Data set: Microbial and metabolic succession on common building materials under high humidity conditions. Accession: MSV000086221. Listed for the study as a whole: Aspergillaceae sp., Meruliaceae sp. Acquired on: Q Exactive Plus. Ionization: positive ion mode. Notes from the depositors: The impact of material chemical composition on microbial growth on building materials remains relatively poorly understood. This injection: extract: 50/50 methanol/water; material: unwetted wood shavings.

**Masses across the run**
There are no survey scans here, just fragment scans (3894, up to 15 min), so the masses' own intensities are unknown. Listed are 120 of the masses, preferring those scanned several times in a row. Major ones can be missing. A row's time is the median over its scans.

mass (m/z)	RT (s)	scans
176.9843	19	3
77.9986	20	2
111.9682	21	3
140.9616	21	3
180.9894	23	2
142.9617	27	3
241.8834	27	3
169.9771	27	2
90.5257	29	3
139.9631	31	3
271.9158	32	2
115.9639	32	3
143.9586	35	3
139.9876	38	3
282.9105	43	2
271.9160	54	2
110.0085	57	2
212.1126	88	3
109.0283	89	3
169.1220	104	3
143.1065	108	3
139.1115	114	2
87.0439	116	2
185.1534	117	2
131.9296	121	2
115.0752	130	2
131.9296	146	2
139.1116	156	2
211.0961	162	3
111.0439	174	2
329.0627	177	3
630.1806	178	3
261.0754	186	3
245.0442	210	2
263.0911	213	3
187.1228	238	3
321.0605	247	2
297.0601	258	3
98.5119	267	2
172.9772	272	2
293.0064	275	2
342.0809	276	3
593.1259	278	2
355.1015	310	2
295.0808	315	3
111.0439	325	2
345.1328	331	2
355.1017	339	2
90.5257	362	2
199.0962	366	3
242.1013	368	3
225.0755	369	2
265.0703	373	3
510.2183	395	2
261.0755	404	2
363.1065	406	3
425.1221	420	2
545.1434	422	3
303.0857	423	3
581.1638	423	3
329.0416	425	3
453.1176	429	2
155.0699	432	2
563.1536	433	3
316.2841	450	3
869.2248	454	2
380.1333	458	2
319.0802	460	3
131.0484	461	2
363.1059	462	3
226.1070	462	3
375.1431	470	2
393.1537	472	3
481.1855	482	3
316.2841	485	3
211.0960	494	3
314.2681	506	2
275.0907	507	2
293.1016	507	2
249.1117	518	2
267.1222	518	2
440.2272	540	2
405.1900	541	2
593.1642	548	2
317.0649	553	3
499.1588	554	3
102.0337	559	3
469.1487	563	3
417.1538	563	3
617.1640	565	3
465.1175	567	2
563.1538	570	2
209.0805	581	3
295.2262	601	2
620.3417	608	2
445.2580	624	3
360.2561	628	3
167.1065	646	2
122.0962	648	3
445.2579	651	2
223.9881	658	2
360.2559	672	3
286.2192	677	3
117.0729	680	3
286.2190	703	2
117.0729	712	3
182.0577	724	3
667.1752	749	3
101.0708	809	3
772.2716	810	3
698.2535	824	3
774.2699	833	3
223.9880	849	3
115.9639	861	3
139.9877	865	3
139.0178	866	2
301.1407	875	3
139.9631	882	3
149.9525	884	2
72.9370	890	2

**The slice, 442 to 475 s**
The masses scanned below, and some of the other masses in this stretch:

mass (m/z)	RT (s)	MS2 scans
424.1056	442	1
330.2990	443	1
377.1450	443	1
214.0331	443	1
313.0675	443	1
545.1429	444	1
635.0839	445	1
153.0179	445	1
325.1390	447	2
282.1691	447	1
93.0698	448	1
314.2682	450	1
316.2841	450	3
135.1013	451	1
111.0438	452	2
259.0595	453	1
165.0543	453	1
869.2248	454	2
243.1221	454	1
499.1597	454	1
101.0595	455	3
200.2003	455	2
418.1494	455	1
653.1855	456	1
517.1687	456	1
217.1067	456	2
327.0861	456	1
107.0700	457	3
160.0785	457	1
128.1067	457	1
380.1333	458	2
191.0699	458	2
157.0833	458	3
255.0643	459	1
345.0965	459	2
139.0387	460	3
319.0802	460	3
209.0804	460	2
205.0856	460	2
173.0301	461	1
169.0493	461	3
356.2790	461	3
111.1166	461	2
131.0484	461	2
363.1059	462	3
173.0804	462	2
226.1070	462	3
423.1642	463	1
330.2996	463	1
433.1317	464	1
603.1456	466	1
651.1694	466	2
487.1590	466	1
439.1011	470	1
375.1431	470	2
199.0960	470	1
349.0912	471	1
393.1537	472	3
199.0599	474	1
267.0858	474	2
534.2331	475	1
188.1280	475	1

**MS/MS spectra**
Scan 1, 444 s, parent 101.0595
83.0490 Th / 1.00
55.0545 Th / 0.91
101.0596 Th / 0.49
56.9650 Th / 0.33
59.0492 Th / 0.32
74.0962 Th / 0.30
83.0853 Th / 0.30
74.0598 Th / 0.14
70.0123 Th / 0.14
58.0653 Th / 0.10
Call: Ion C5H9O2+, likely [M+H]+ of C5H8O2; structure open. Estimated probability 0.96.
Structure candidates for C5H8O2 [M+H]+, most likely first:
- Acetylacetone, CC(=O)CC(C)=O, p=0.25
- 4-Oxopentanal, CC(=O)CCC=O, p=0.11
- Glutaraldehyde, O=CCCCC=O, p=0.07
- 5-valerolactone, O=C1CCCCO1, p=0.06
- none of these, p=0.51
Assigned peaks:
- 55.0545 = C4H7+
- 59.0492 = C3H7O+
- 83.0490 = C5H7O+
- 101.0596 = precursor

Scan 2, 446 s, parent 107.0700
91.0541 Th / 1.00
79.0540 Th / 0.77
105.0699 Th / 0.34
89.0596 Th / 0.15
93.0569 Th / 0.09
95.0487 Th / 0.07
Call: Ion formula C4H11O3+; adduct and structure open. Much of the strong signal is not assigned to this ion.

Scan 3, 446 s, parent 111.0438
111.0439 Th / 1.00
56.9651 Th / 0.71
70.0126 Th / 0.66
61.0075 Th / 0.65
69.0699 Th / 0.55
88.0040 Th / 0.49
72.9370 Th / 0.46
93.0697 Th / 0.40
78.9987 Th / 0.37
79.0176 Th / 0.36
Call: Ion formula C6H7O2+; adduct and structure open. Possibly formed in the source.

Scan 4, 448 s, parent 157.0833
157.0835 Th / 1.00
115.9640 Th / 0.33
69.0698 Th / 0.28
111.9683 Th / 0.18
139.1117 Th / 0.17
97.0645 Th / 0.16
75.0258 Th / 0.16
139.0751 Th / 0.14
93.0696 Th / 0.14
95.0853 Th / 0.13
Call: Best ion formula, uncertain: C6H14NaO3+.

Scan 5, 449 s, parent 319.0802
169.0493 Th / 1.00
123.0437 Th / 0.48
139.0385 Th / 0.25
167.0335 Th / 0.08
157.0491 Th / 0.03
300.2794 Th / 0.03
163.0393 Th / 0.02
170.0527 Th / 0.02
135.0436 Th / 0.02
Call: Ion C16H15O7+, likely [M+H]+ of C16H14O7; structure open. Estimated probability 0.92.
Assigned peaks:
- 123.0437 = C7H7O2+
- 139.0385 = C7H7O3+
- 167.0335 = C8H7O4+
- 169.0493 = C8H9O4+

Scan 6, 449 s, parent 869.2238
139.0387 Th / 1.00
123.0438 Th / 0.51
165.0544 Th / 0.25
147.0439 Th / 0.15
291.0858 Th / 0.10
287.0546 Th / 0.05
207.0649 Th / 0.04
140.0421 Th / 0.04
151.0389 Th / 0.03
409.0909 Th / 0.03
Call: Small ions: 139.0387 C7H7O3+, 123.0438 C7H7O2+.

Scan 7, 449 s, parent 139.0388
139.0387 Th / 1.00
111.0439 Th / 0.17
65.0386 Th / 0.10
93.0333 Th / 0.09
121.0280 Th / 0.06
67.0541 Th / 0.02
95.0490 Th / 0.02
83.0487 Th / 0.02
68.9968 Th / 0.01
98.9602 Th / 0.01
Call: Ion formula C7H7O3+; adduct and structure open. Estimated probability 1.00.
Assigned peaks:
- 65.0386 = C5H5+
- 67.0541 = C5H7+
- 68.9968 = C3HO2+
- 83.0487 = C5H7O+
- 93.0333 = C6H5O+
- 95.0490 = C6H7O+
- 111.0439 = C6H7O2+
- 121.0280 = C7H5O2+
- 139.0387 = precursor

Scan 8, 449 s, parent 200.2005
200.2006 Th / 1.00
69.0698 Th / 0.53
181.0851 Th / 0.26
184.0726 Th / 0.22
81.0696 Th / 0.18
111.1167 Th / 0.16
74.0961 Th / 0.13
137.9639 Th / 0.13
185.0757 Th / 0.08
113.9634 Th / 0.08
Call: Small ions: 111.1167 C8H15+, 74.0961 C4H12N+, 69.0698 C5H9+.

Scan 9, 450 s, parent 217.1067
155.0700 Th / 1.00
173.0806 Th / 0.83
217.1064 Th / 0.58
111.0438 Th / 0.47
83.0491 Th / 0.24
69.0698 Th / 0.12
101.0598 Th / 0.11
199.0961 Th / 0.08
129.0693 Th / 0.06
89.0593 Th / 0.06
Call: Ion formula C10H17O5+; adduct and structure open. Estimated probability 0.99.
Assigned peaks:
- 69.0698 = C5H9+
- 83.0491 = C5H7O+
- 89.0593 = C4H9O2+
- 101.0598 = C5H9O2+
- 111.0438 = C6H7O2+
- 155.0700 = C8H11O3+
- 173.0806 = C8H13O4+
- 199.0961 = C10H15O4+
- 217.1064 = precursor

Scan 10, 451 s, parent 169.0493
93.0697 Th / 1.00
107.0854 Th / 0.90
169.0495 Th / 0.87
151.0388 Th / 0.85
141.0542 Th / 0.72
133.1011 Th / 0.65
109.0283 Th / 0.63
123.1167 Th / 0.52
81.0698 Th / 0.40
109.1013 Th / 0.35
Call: Ion C8H9O4+, likely [M+H]+ of C8H8O4; structure open. Estimated probability 0.95.
Structure candidates for C8H8O4 [M+H]+, most likely first:
- 2,6-Dimethoxyquinone, COC1=CC(=O)C=C(OC)C1=O, p=0.16
- 2,5-Dimethoxy-1,4-benzoquinone, COC1=CC(=O)C(OC)=CC1=O, p=0.10
- 4,5-dimethoxycyclohexa-3,5-diene-1,2-dione, COC1=CC(=O)C(=O)C=C1OC, p=0.04
- 3,5-dimethoxycyclohexa-3,5-diene-1,2-dione, COC1=CC(=O)C(=O)C(OC)=C1, p=0.04
- none of these, p=0.66
Assigned peaks:
- 81.0698 = C6H9+
- 109.0283 = C6H5O2+
- 141.0542 = C7H9O3+
- 151.0388 = C8H7O3+
- 169.0495 = precursor

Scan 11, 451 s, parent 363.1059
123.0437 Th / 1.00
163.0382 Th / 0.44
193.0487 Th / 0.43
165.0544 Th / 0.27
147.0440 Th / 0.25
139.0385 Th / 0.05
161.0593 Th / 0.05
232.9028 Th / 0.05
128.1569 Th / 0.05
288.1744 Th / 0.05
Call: Ion C18H19O8+, likely [M+H]+ of C18H18O8; structure open. Estimated probability 0.95.
Structure candidates for C18H18O8 [M+H]+, most likely first:
- O=C(O)CCc1c(O)cc(O)c2c1OC(c1ccc(O)c(O)c1)C(O)C2 (in silico), p=0.09
- COC(=O)Cc1c(O)cc(O)c2c1OC(c1ccc(O)c(O)c1)C(O)C2, p=0.06
- none of these, p=0.85
Assigned peaks:
- 123.0437 = C7H7O2+
- 139.0385 = C7H7O3+
- 147.0440 = C9H7O2+
- 161.0593 = C10H9O2+
- 163.0382 = C9H7O3+
- 165.0544 = C9H9O3+
- 193.0487 = C10H9O4+

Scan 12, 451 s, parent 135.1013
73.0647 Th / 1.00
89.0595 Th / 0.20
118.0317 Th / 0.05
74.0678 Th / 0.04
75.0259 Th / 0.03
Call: [M+H]+ of C6H14O3, probably 2-(2-Ethoxyethoxy)ethanol, CCOCCOCCO. Estimated probability 0.80. Likely class: Organooxygen compounds.
Structure candidates for C6H14O3 [M+H]+, most likely first:
- 2-(2-Ethoxyethoxy)ethanol, CCOCCOCCO, p=0.80
- none of these, p=0.20
Assigned peaks:
- 73.0647 = C4H9O+ (piece *CCOCC)
- 89.0595 = C4H9O2+

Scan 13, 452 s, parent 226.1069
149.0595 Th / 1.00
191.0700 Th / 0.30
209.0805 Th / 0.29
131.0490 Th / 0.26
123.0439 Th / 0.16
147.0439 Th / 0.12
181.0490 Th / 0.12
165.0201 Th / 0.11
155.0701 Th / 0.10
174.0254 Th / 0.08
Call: [M+NH4]+ of C11H12O4; a weak lead is 5-(3,4-Dihydroxybenzyl)-4,5-dihydrofuran-2(3H)-one, O=C1CCC(Cc2ccc(O)c(O)c2)O1 or something close to it. Estimated probability 0.60.
Structure candidates for C11H12O4 [M+NH4]+, most likely first:
- 5-(3,4-Dihydroxybenzyl)-4,5-dihydrofuran-2(3H)-one, O=C1CCC(Cc2ccc(O)c(O)c2)O1, p=0.44
- none of these, p=0.56
Assigned peaks:
- 123.0439 = C7H7O2+
- 131.0490 = C9H7O+
- 147.0439 = C9H7O2+
- 149.0595 = C9H9O2+
- 155.0701 = C8H11O3+
- 181.0490 = C9H9O4+
- 191.0700 = C11H11O3+
- 209.0805 = C11H13O4+

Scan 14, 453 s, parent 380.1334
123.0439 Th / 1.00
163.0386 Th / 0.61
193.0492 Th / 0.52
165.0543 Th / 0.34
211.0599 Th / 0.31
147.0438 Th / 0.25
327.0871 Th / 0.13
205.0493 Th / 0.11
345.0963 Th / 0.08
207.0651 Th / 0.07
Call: Comes out with scan 11, and together they fit one molecule, C18H18O8, as [M+H]+ there and [M+NH4]+ here. That would make the ion C18H22NO8+.
Assigned peaks:
- 123.0439 = C7H7O2+
- 147.0438 = C9H7O2+
- 163.0386 = C9H7O3+
- 165.0543 = C9H9O3+
- 193.0492 = C10H9O4+
- 205.0493 = C11H9O4+
- 207.0651 = C11H11O4+
- 211.0599 = C10H11O5+
- 327.0871 = C18H15O6+
- 345.0963 = C18H17O7+

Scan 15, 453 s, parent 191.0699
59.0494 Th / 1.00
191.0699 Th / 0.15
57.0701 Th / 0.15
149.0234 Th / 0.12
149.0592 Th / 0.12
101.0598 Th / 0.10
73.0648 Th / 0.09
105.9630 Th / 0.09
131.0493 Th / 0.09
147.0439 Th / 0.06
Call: Ion formula C11H11O3+; adduct and structure open. Possibly formed in the source. Estimated probability 0.97.
Assigned peaks:
- 59.0494 = C3H7O+
- 131.0493 = C9H7O+
- 147.0439 = C9H7O2+
- 149.0234 = C8H5O3+
- 149.0592 = C9H9O2+
- 191.0699 = precursor

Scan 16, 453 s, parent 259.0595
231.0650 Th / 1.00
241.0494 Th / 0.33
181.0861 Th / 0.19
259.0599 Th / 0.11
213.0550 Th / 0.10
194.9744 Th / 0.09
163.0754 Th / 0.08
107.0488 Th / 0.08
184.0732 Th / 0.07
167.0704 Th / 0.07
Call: Ion C14H11O5+, likely [M+H]+ of C14H10O5; structure open. Estimated probability 0.76.
Structure candidates, most likely first:
- Cc1c2cc(O)c(=O)cc-2oc2cc(O)c(O)cc12 as [M+H]+, p=0.28
- Thysanone, CC1CC2=C(C(=O)c3c(O)cc(O)cc3C2=O)C(O)O1 as [M+H-H2O]+, p=0.10
- 9-hydroxy-7-methoxy-1H-benzo[g]isochromene-5,10-dione, COc1cc(O)c2c(c1)C(=O)C1=C(COC=C1)C2=O as [M+H]+, p=0.05
- none of these, p=0.57
Assigned peaks:
- 107.0488 = C7H7O+
- 213.0550 = C13H9O3+
- 231.0650 = C13H11O4+
- 241.0494 = C14H9O4+
- 259.0599 = precursor

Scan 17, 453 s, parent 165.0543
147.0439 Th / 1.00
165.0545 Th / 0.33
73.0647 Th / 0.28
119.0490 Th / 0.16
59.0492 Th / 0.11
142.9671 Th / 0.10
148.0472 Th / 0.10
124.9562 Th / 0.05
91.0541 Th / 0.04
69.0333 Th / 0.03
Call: Ion formula C9H9O3+; adduct and structure open. Estimated probability 1.00.
Assigned peaks:
- 91.0541 = C7H7+
- 119.0490 = C8H7O+
- 147.0439 = C9H7O2+
- 165.0545 = precursor

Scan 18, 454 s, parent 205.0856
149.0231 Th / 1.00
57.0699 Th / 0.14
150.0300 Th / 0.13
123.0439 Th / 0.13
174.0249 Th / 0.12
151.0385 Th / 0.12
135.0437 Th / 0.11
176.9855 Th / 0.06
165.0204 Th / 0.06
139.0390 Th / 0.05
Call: Ion formula C12H13O3+; adduct and structure open. Estimated probability 0.98.
Assigned peaks:
- 57.0699 = C4H9+
- 123.0439 = C7H7O2+
- 135.0437 = C8H7O2+
- 139.0390 = C7H7O3+
- 149.0231 = C8H5O3+
- 150.0300 = C8H6O3+•
- 151.0385 = C8H7O3+

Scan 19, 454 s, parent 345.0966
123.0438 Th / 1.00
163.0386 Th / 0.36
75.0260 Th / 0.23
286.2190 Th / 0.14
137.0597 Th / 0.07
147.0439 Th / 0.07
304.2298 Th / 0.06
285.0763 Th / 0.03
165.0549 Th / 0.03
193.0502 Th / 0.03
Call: Ion C18H17O7+, likely [M+H]+ of C18H16O7; structure open. Estimated probability 0.86.
Assigned peaks:
- 123.0438 = C7H7O2+
- 137.0597 = C8H9O2+
- 147.0439 = C9H7O2+
- 163.0386 = C9H7O3+

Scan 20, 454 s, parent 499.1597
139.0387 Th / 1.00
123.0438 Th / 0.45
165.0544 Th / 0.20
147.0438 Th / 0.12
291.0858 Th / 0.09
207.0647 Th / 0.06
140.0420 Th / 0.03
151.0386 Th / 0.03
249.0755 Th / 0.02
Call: Ion C26H27O10+, likely [M+H]+ of C26H26O10; structure open. Estimated probability 0.86. Likely class: Flavonoids.
Structure candidates for C26H26O10 [M+H]+, most likely first:
- Phylloflavan, O=C(CC(O)CCc1ccc(O)c(O)c1)OC1Cc2c(O)cc(O)cc2OC1c1ccc(O)c(O)c1, p=0.26
- O=C(OC1Cc2c(O)cc(O)cc2OC1c1ccc(O)c(O)c1)C(O)CCCc1ccc(O)c(O)c1, p=0.09
- O=C(CC(O)CCc1ccc(O)c(O)c1)OC1Cc2cc(O)c(O)cc2OC1c1ccc(O)c(O)c1, p=0.04
- none of these, p=0.61
Assigned peaks:
- 123.0438 = C7H7O2+
- 139.0387 = C7H7O3+
- 147.0438 = C9H7O2+
- 165.0544 = C9H9O3+
- 207.0647 = C11H11O4+
- 291.0858 = C15H15O6+

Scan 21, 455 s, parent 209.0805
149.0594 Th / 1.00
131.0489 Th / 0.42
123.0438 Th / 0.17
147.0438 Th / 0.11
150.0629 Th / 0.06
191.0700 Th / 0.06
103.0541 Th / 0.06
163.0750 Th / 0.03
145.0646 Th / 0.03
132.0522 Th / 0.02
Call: Elutes with scan 13, and together they fit one molecule, C11H12O4, as [M+NH4]+ there and [M+H]+ here. So this ion is probably C11H13O4+.
Assigned peaks:
- 103.0541 = C8H7+
- 123.0438 = C7H7O2+
- 131.0489 = C9H7O+
- 147.0438 = C9H7O2+
- 149.0594 = C9H9O2+
- 191.0700 = C11H11O3+

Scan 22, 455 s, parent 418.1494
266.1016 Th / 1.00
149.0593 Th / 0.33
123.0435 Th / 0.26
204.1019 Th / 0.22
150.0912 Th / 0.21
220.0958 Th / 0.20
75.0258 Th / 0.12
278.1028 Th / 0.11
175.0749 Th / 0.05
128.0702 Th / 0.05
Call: Ion C21H24NO8+, likely [M+H]+ of C21H23NO8; structure open. Estimated probability 0.84. Likely class: Flavonoids.
Assigned peaks:
- 123.0435 = C7H7O2+
- 128.0702 = C6H10NO2+
- 149.0593 = C9H9O2+
- 150.0912 = C9H12NO+
- 175.0749 = C11H11O2+
- 204.1019 = C12H14NO2+
- 220.0958 = C12H14NO3+
- 266.1016 = C13H16NO5+
- 278.1028 = C14H16NO5+

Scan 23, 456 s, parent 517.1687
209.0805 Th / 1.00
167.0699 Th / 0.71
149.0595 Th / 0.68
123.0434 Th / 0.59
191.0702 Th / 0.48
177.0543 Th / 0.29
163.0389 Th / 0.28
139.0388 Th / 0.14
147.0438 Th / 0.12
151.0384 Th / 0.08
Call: Ion C26H29O11+, likely [M+H]+ of C26H28O11; structure open. Estimated probability 0.93.
Assigned peaks:
- 123.0434 = C7H7O2+
- 139.0388 = C7H7O3+
- 147.0438 = C9H7O2+
- 149.0595 = C9H9O2+
- 151.0384 = C8H7O3+
- 163.0389 = C9H7O3+
- 167.0699 = C9H11O3+
- 177.0543 = C10H9O3+
- 191.0702 = C11H11O3+
- 209.0805 = C11H13O4+

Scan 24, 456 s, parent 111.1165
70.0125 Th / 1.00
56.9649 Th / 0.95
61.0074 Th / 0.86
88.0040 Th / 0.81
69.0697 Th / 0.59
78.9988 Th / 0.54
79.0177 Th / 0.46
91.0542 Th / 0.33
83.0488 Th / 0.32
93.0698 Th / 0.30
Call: Best ion formula, uncertain: C8H15+. Possibly formed in the source. Much of the strong signal is not assigned to this ion.

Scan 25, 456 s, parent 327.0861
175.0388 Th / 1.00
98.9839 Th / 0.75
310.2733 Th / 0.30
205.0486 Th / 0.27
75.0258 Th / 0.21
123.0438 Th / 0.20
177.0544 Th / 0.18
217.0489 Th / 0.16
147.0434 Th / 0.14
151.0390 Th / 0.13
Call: Ion formula C18H15O6+; adduct and structure open. Estimated probability 1.00.
Assigned peaks:
- 123.0438 = C7H7O2+
- 147.0434 = C9H7O2+
- 151.0390 = C8H7O3+
- 175.0388 = C10H7O3+
- 177.0544 = C10H9O3+
- 205.0486 = C11H9O4+
- 217.0489 = C12H9O4+

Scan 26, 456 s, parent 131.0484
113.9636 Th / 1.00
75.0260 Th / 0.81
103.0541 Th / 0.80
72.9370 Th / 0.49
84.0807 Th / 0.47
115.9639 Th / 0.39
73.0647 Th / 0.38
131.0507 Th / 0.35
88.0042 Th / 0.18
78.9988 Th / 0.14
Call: Mass differences fit CO to 103.0541. Small ions: 103.0541 C8H7+, 84.0807 C5H10N+.

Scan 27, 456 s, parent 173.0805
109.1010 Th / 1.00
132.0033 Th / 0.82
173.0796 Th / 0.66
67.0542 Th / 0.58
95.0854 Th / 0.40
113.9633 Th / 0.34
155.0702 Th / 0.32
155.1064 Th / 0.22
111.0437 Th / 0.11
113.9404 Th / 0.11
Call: Best ion formula, uncertain: C8H13O4+. Another ion of the same compound would help confirm this.

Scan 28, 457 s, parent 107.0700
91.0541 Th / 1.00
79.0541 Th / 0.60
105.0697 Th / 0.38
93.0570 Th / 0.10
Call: Ion formula C4H11O3+; adduct and structure open. A better scan would help confirm this. Much of the strong signal is not assigned to this ion.

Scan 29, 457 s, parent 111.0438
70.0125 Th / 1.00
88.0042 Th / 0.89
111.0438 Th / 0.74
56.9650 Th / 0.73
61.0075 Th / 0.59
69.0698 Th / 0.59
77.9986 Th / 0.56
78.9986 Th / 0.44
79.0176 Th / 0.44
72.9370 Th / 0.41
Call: Ion formula C6H7O2+; adduct and structure open. Possibly formed in the source. Much of the strong signal is not assigned to this ion.

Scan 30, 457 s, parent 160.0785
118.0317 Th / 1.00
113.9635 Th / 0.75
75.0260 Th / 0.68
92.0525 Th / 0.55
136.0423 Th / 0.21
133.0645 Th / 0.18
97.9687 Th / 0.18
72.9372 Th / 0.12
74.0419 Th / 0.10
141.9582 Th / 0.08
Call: Mass differences fit C3H6 to 118.0317.

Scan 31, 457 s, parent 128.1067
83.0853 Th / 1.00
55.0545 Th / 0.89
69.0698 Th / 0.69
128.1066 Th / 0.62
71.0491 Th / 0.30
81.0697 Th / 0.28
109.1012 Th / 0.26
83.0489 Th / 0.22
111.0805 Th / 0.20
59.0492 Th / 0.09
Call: Ion formula C7H14NO+; adduct and structure open. Estimated probability 0.99.
Assigned peaks:
- 55.0545 = C4H7+
- 59.0492 = C3H7O+
- 69.0698 = C5H9+
- 71.0491 = C4H7O+
- 81.0697 = C6H9+
- 83.0489 = C5H7O+
- 83.0853 = C6H11+
- 111.0805 = C7H11O+
- 128.1066 = precursor

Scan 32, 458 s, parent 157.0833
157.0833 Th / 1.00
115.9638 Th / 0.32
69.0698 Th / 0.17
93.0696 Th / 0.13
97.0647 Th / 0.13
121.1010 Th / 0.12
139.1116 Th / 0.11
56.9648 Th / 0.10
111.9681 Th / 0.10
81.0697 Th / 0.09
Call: Best ion formula, uncertain: C6H14NaO3+. A better scan would help confirm this.

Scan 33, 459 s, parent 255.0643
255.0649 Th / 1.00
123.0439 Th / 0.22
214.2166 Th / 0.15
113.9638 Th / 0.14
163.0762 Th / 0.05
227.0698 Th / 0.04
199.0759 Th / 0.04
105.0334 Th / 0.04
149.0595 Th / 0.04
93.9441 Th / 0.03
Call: Best ion formula, uncertain: C15H11O4+.

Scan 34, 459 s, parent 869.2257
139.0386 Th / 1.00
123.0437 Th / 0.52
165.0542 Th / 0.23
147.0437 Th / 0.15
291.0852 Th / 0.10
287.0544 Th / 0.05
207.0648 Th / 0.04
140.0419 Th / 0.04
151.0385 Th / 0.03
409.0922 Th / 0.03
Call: Small ions: 139.0386 C7H7O3+, 123.0437 C7H7O2+.

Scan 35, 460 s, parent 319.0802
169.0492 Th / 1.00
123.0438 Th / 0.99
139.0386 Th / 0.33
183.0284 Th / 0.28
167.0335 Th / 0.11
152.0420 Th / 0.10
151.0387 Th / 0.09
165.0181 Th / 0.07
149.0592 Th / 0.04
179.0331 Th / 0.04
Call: Ion C16H15O7+, likely [M+H]+ of C16H14O7; structure open. Estimated probability 0.90.
Assigned peaks:
- 123.0438 = C7H7O2+
- 139.0386 = C7H7O3+
- 151.0387 = C8H7O3+
- 165.0181 = C8H5O4+
- 167.0335 = C8H7O4+
- 169.0492 = C8H9O4+
- 183.0284 = C8H7O5+

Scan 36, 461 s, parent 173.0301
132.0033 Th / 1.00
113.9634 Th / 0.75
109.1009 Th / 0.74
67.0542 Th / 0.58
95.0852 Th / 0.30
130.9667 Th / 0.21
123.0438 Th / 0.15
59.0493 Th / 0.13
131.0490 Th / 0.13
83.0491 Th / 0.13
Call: Unknown.

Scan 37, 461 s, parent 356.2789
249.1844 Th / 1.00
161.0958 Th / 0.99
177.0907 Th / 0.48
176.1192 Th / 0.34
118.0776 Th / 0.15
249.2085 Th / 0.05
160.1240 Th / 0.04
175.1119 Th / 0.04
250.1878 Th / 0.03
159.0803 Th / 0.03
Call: Best ion formula, uncertain: C20H38NO4+. Estimated probability 0.78.
Assigned peaks:
- 118.0776 = C9H10+•
- 161.0958 = C11H13O+
- 176.1192 = C12H16O+•
- 177.0907 = C11H13O2+

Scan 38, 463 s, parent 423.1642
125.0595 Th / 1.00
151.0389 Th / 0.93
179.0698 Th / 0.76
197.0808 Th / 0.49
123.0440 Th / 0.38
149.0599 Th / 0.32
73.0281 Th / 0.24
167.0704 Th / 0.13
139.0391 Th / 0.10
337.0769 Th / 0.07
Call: Ion formula C21H27O9+; adduct and structure open. Estimated probability 0.99.
Assigned peaks:
- 73.0281 = C3H5O2+
- 123.0440 = C7H7O2+
- 125.0595 = C7H9O2+
- 139.0391 = C7H7O3+
- 149.0599 = C9H9O2+
- 151.0389 = C8H7O3+
- 167.0704 = C9H11O3+
- 179.0698 = C10H11O3+
- 197.0808 = C10H13O4+

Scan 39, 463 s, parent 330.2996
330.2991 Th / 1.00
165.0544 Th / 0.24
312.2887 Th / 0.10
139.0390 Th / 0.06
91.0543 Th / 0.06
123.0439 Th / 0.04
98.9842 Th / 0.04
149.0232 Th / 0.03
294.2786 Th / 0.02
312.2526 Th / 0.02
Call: Ion C19H40NO3+, likely [M+H]+ of C19H39NO3; structure open.

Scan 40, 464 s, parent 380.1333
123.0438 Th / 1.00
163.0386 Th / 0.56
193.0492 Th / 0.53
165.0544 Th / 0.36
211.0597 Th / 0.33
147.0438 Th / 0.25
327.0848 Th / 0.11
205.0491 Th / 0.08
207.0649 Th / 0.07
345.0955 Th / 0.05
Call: This mass peaks at the same time as that of scan 11, and the two masses fit one molecule, C18H18O8, as [M+H]+ there and [M+NH4]+ here. That would make the ion C18H22NO8+.
Assigned peaks:
- 123.0438 = C7H7O2+
- 147.0438 = C9H7O2+
- 163.0386 = C9H7O3+
- 165.0544 = C9H9O3+
- 193.0492 = C10H9O4+
- 205.0491 = C11H9O4+
- 207.0649 = C11H11O4+
- 211.0597 = C10H11O5+
- 327.0848 = C18H15O6+
- 345.0955 = C18H17O7+

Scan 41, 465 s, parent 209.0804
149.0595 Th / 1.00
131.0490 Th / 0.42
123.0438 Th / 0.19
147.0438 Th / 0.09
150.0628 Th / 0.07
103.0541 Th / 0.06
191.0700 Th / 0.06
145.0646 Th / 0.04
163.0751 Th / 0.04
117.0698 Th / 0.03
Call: This mass peaks at the same time as that of scan 13, and the two masses fit one molecule, C11H12O4, as [M+NH4]+ there and [M+H]+ here. So this ion is probably C11H13O4+.
Assigned peaks:
- 103.0541 = C8H7+
- 123.0438 = C7H7O2+
- 131.0490 = C9H7O+
- 147.0438 = C9H7O2+
- 149.0595 = C9H9O2+
- 191.0700 = C11H11O3+

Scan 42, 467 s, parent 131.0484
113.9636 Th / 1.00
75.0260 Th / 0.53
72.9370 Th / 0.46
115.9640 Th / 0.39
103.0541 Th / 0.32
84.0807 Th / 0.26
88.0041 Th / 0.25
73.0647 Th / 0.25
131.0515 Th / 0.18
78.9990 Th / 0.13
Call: Mass differences fit CO to 103.0541. Small ions: 103.0541 C8H7+, 84.0807 C5H10N+.

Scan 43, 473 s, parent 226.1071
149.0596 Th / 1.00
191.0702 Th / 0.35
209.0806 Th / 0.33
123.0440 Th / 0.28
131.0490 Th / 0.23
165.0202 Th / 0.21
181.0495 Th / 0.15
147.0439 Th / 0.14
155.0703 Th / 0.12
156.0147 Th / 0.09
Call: [M+NH4]+ of C11H12O4; a weak lead is 5-(3,4-Dihydroxybenzyl)-4,5-dihydrofuran-2(3H)-one, O=C1CCC(Cc2ccc(O)c(O)c2)O1 or something close to it. Estimated probability 0.58. Likely class: Phenols.
Structure candidates for C11H12O4 [M+NH4]+, most likely first:
- 5-(3,4-Dihydroxybenzyl)-4,5-dihydrofuran-2(3H)-one, O=C1CCC(Cc2ccc(O)c(O)c2)O1, p=0.43
- none of these, p=0.57
Assigned peaks:
- 123.0440 = C7H7O2+
- 131.0490 = C9H7O+
- 147.0439 = C9H7O2+
- 149.0596 = C9H9O2+
- 155.0703 = C8H11O3+
- 181.0495 = C9H9O4+
- 191.0702 = C11H11O3+
- 209.0806 = C11H13O4+

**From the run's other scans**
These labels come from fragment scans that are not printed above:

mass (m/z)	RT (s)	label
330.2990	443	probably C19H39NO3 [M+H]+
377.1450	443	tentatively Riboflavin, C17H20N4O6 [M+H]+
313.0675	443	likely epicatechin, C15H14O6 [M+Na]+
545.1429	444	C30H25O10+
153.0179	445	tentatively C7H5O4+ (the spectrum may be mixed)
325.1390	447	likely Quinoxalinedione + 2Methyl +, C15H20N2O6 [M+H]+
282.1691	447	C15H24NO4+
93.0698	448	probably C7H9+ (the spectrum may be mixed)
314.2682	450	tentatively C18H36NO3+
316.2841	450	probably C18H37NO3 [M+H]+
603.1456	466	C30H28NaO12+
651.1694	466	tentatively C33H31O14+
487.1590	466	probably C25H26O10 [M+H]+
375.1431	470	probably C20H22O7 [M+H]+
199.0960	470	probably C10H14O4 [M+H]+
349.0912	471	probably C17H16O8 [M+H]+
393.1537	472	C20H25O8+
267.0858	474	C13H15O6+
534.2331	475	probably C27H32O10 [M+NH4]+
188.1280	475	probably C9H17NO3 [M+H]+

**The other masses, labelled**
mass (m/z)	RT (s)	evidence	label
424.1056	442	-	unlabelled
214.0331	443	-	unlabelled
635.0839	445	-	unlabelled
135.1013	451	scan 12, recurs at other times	likely 2-(2-Ethoxyethoxy)ethanol, C6H14O3 [M+H]+, usually a lab contaminant (perhaps background, or a peak's tail)
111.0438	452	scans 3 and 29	probably C6H7O2+
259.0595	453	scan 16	probably C14H10O5 [M+H]+
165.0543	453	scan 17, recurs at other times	C9H9O3+ (perhaps background, or a peak's tail)
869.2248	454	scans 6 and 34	unlabelled
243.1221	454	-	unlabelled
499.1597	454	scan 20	probably C26H26O10 [M+H]+
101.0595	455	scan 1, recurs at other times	probably C5H8O2 [M+H]+ (perhaps background, or a peak's tail)
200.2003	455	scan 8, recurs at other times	unlabelled (perhaps background, or a peak's tail)
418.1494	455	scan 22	probably C21H23NO8 [M+H]+
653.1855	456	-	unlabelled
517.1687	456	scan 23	probably C26H28O11 [M+H]+
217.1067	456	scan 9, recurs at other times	C10H17O5+ (perhaps background, or a peak's tail)
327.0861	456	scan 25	C18H15O6+
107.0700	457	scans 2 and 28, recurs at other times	probably C4H11O3+ (the spectrum may be mixed) (perhaps background, or a peak's tail)
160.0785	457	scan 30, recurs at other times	unlabelled (perhaps background, or a peak's tail)
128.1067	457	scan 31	C7H14NO+
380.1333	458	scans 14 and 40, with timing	probably [M+NH4]+ of the molecule that gives 363.1059 (C18H18O8)
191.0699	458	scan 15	C11H11O3+
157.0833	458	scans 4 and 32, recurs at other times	tentatively C6H14NaO3+ (perhaps background, or a peak's tail)
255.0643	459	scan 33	tentatively C15H11O4+
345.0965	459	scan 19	probably C18H16O7 [M+H]+
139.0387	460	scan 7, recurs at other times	C7H7O3+ (perhaps background, or a peak's tail)
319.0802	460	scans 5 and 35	probably C16H14O7 [M+H]+
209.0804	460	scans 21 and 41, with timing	probably [M+H]+ of the molecule that gives 226.1070 (C11H12O4)
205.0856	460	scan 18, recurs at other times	C12H13O3+ (perhaps background, or a peak's tail)
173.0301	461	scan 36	unlabelled
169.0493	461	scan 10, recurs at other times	probably C8H8O4 [M+H]+ (perhaps background, or a peak's tail)
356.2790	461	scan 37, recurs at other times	tentatively C20H38NO4+ (perhaps background, or a peak's tail)
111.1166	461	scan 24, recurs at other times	tentatively C8H15+ (the spectrum may be mixed) (perhaps background, or a peak's tail)
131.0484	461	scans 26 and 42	unlabelled
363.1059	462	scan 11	probably C18H18O8 [M+H]+
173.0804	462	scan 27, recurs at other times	tentatively C8H13O4+ (perhaps background, or a peak's tail)
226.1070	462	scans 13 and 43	tentatively 5-(3,4-Dihydroxybenzyl)-4,5-dihydrofuran-2(3H)-one or an isomer, C11H12O4 [M+NH4]+
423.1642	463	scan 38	C21H27O9+
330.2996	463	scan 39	probably C19H39NO3 [M+H]+
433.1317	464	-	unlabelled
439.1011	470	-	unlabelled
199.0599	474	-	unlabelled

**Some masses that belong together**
- At 462 s, 2 masses probably come from one molecule, C18H18O8: 363.1059 [M+H]+ and 380.1333 [M+NH4]+.
- At 462 s, 2 masses probably come from one molecule, tentatively 5-(3,4-Dihydroxybenzyl)-4,5-dihydrofuran-2(3H)-one or an isomer (C11H12O4): 226.1070 [M+NH4]+ and 209.0804 [M+H]+.